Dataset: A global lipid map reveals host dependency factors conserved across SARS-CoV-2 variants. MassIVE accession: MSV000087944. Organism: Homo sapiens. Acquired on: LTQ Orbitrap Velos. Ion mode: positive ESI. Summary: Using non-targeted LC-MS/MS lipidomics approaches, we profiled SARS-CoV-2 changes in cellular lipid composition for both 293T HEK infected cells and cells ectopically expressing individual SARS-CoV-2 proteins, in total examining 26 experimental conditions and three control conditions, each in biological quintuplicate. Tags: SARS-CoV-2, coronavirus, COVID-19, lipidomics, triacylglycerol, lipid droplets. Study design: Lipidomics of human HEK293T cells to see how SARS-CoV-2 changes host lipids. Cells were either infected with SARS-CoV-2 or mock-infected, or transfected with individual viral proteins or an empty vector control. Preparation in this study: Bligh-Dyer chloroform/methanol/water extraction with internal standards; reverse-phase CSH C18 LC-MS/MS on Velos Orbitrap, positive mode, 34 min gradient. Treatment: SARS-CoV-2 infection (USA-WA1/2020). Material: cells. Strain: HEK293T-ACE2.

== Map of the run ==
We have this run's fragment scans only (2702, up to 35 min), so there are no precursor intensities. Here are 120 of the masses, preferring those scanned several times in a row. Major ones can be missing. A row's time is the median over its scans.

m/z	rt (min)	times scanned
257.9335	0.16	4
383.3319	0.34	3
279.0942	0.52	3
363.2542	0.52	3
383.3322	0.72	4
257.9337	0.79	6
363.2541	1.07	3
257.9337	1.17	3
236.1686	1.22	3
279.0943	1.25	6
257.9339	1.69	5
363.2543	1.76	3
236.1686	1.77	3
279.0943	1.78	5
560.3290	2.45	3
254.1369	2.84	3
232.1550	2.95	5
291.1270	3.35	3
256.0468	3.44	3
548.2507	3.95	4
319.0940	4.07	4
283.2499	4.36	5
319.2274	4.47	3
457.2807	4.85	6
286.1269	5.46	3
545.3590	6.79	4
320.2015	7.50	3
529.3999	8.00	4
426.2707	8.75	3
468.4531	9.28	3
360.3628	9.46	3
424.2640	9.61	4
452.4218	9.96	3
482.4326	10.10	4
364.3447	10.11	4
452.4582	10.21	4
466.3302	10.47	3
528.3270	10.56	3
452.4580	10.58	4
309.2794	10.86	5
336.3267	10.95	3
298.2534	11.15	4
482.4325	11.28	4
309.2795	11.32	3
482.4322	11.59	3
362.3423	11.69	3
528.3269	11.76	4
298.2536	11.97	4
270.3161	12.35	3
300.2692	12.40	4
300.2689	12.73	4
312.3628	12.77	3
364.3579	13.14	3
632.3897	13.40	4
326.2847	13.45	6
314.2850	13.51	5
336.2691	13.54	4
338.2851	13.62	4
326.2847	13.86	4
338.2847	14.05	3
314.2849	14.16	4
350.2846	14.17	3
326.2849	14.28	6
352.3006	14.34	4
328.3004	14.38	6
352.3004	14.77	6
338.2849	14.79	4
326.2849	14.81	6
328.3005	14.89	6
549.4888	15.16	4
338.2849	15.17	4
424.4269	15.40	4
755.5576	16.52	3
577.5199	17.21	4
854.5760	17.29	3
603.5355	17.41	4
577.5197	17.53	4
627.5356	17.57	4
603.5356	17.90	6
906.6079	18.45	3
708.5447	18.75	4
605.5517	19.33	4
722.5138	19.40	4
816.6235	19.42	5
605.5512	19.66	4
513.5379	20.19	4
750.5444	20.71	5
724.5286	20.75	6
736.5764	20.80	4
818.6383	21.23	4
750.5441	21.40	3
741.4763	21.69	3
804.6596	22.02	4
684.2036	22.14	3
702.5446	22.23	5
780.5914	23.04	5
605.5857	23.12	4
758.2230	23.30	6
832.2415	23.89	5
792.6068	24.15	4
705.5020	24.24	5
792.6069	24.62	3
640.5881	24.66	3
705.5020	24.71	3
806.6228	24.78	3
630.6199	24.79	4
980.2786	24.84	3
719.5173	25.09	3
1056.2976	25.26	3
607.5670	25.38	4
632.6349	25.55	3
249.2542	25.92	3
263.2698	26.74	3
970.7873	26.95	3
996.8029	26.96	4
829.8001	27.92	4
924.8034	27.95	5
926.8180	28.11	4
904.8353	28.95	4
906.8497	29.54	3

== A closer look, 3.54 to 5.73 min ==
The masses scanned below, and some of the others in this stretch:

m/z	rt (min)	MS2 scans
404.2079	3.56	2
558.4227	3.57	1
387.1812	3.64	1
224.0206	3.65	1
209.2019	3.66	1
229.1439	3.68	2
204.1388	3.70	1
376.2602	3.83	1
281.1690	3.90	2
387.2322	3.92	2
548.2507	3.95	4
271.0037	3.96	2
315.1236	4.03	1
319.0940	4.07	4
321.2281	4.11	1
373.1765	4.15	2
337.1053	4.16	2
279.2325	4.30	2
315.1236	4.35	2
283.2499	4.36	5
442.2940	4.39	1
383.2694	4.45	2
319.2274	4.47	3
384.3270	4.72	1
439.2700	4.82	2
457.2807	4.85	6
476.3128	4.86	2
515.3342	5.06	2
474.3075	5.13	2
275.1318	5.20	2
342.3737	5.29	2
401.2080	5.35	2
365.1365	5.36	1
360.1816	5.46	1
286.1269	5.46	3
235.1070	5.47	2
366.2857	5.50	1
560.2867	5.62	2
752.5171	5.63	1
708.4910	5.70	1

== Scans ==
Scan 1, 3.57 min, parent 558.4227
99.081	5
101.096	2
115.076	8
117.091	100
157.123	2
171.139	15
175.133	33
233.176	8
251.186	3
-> [M+NH4]+ of C27H56O10; best candidate, uncertain: PPG (9), CC(O)COC(C)COC(C)COC(C)COC(C)COC(C)COC(C)COC(C)COC(C)CO.
Peaks: 233.176: C12H25O4+; 175.133: C9H19O3+; 171.139: C10H19O2+; 117.091: C6H13O2+; 115.076: C6H11O2+; 99.081: C6H11O+
Possible structures for C27H56O10 [M+NH4]+ (probability): PPG (9), CC(O)COC(C)COC(C)COC(C)COC(C)COC(C)COC(C)COC(C)COC(C)CO 0.66; something else 0.34

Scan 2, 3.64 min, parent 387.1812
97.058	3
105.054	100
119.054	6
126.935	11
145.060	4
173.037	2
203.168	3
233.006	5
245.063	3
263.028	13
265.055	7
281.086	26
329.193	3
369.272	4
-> Tentative composition C22H27O6+. This ion alone may not settle the call.
Peaks: 105.054: C4H9O3+

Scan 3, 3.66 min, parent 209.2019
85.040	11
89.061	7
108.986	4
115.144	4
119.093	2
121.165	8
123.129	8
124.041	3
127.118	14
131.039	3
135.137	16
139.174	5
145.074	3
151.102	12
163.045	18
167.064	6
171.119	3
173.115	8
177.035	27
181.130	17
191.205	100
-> Tentative composition C13H25N2+. A better scan would help confirm this. Much of the strong signal is not assigned to this ion.

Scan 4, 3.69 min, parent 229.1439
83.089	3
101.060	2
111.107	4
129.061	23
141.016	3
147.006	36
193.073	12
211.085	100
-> The ion is C12H21O4+. A better scan would help confirm this. Much of the strong signal is not assigned to this ion.

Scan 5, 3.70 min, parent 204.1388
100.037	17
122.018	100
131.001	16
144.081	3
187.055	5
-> Tentative composition C13H18NO+. A better scan would help confirm this. Much of the strong signal is not assigned to this ion.

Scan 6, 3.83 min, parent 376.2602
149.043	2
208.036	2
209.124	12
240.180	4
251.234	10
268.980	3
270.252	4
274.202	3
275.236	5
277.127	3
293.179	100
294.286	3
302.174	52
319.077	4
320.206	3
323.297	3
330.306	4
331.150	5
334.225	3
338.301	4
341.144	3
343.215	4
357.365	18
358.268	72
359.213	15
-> Tentative composition C21H34N3O3+. A better scan would help confirm this.

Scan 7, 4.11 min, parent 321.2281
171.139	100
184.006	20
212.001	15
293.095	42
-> Likely formula C16H32O6 ([M+H]+, ion C16H33O6+).
Peaks: 171.139: C10H19O2+
Possible structures for C16H32O6 [M+H]+ (probability): 2-[2-[2-(2-hydroxyethoxy)ethoxy]ethoxy]ethyl octanoate, CCCCCCCC(=O)OCCOCCOCCOCCO 0.45; CCCCC(CC)C(=O)OCCOCCOCCOCCO 0.05; something else 0.50

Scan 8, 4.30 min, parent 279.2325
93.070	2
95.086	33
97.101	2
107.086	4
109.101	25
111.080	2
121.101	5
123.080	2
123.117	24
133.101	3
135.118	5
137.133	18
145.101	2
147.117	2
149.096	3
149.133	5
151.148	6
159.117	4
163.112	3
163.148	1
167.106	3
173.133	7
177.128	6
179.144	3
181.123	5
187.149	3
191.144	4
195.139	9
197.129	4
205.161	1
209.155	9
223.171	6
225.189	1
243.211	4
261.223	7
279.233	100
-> The ion is C18H31O2+.
Peaks: 279.233: precursor; 243.211: C18H27+ (2 H2O lost); 223.171: C14H23O2+ (C4H8 lost); 209.155: C13H21O2+ (C5H10 lost); 195.139: C12H19O2+ (C6H12 lost); 191.144: C13H19O+ (C5H12O lost); 181.123: C11H17O2+ (C7H14 lost); 179.144: C12H19O+; 177.128: C12H17O+; 167.106: C10H15O2+; 163.112: C11H15O+; 151.148: C11H19+; 149.133: C11H17+; 149.096: C10H13O+; 147.117: C11H15+; 145.101: C11H13+; 137.133: C10H17+; 135.118: C10H15+; 133.101: C10H13+; 123.117: C9H15+; 123.080: C8H11O+; 121.101: C9H13+; 111.080: C7H11O+; 109.101: C8H13+; 107.086: C8H11+; 97.101: C7H13+; 95.086: C7H11+; 93.070: C7H9+

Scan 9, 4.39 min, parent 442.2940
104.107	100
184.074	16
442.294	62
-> By mass alone: 104.107 C5H14NO+. Candidate ion formulas, none certain: C20H45NO7P+ 0.46.

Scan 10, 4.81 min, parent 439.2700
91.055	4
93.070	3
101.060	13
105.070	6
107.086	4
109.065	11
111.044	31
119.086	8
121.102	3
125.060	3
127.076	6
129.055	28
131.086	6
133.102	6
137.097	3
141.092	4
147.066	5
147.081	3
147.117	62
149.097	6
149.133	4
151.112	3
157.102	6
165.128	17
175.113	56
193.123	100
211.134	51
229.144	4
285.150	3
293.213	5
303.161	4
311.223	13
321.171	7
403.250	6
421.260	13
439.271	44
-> The ion is C24H39O7+.
Peaks: 439.271: precursor; 421.260: C24H37O6+ (H2O lost); 403.250: C24H35O5+ (2 H2O lost); 321.171: C18H25O5+; 311.223: C18H31O4+; 293.213: C18H29O3+; 229.144: C12H21O4+; 211.134: C12H19O3+; 193.123: C12H17O2+; 175.113: C12H15O+; 165.128: C11H17O+; 157.102: C12H13+; 149.097: C10H13O+; 147.117: C11H15+; 147.066: C6H11O4+; 133.102: C10H13+; 131.086: C10H11+; 129.055: C6H9O3+; 127.076: C7H11O2+; 119.086: C9H11+; 111.044: C6H7O2+; 109.065: C7H9O+; 105.070: C8H9+; 101.060: C5H9O2+

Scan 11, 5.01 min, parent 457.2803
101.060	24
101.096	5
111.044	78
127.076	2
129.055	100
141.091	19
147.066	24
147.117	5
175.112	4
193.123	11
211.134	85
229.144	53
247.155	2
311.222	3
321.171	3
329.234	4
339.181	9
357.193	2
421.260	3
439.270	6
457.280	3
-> Tentative composition C24H41O8+.
Peaks: 457.280: precursor; 439.270: C24H39O7+ (H2O lost); 339.181: C18H27O6+; 229.144: C12H21O4+; 211.134: C12H19O3+; 193.123: C12H17O2+; 175.112: C12H15O+; 147.117: C11H15+; 147.066: C6H11O4+; 141.091: C8H13O2+; 129.055: C6H9O3+; 111.044: C6H7O2+; 101.096: C6H13O+; 101.060: C5H9O2+

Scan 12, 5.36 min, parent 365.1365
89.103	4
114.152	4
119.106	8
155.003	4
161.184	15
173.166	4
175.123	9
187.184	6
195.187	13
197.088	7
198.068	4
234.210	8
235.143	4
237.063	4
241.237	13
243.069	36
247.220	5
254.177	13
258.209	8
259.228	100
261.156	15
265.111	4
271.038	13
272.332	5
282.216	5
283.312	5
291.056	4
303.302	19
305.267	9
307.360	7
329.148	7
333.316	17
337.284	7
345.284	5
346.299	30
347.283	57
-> Tentative composition C20H22NaO5+. This ion alone may not settle the call. Much of the strong signal is not assigned to this ion.

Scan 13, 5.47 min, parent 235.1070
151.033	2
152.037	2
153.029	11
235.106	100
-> Tentative composition C13H17N2S+. The selected precursor is its M+2 isotope peak.

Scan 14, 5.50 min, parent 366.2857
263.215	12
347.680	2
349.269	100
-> Tentative composition C18H40NO6+. A better scan would help confirm this. Much of the strong signal is not assigned to this ion.

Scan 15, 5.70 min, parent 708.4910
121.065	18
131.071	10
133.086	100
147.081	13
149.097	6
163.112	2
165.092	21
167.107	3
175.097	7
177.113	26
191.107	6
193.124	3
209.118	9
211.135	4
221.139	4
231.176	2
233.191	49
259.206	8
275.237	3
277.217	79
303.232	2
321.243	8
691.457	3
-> Likely formula C36H66O12 ([M+NH4]+, ion C36H70NO12+).
Peaks: 321.243: C20H33O3+; 277.217: C18H29O2+; 259.206: C18H27O+; 233.191: C16H25O+; 221.139: C10H21O5+; 209.118: C12H17O3+; 191.107: C12H15O2+; 177.113: C8H17O4+; 175.097: C8H15O4+; 165.092: C10H13O2+; 149.097: C10H13O+; 147.081: C10H11O+; 133.086: C6H13O3+; 131.071: C6H11O3+; 121.065: C8H9O+
Possible structures for C36H66O12 [M+NH4]+ (probability): Octoxynol-11, CC(C)(C)CC(C)(C)c1ccc(OCCOCCOCCOCCOCCOCCOCCOCCOCCOCCOCCO)cc1 0.44; CCCCCCCCc1ccc(OCCOCCOCCOCCOCCOCCOCCOCCOCCOCCOCCO)cc1 0.20; something else 0.36

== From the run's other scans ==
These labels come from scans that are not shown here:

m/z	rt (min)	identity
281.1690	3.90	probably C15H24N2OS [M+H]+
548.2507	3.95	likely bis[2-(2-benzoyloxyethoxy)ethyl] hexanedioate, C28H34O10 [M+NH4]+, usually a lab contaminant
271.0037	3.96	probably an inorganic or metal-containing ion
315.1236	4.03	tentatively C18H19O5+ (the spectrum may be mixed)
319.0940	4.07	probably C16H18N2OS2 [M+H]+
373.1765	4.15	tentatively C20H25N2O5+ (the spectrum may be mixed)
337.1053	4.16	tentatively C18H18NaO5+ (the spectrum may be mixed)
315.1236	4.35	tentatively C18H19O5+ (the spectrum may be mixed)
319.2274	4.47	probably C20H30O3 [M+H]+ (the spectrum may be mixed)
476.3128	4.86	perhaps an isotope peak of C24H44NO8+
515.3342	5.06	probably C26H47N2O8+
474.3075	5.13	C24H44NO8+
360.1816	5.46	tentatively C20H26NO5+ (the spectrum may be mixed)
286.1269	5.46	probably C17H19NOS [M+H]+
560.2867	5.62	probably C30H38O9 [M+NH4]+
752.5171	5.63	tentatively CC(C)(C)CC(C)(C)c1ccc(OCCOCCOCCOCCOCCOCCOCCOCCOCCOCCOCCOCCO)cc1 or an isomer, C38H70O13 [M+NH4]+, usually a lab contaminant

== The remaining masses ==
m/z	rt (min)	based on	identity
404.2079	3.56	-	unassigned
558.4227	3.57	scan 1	tentatively PPG (9), C27H56O10 [M+NH4]+, usually a lab contaminant
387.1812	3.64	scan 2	tentatively C22H27O6+
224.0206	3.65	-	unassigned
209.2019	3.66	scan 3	tentatively C13H25N2+ (the spectrum may be mixed)
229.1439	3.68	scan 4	probably C12H21O4+ (the spectrum may be mixed)
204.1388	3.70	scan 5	tentatively C13H18NO+ (the spectrum may be mixed)
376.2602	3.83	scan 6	tentatively C21H34N3O3+
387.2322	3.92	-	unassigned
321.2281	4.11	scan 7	probably C16H32O6 [M+H]+
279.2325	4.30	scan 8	C18H31O2+
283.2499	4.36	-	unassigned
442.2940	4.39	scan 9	unassigned
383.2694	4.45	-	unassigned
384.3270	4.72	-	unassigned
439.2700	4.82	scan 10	C24H39O7+
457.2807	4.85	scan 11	tentatively C24H41O8+
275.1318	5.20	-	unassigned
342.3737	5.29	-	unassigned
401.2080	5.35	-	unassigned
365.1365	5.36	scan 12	tentatively C20H22NaO5+ (the spectrum may be mixed)
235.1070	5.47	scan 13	perhaps an isotope peak of C13H17N2S+
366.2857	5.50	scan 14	tentatively C18H40NO6+ (the spectrum may be mixed)
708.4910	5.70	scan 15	probably C36H66O12 [M+NH4]+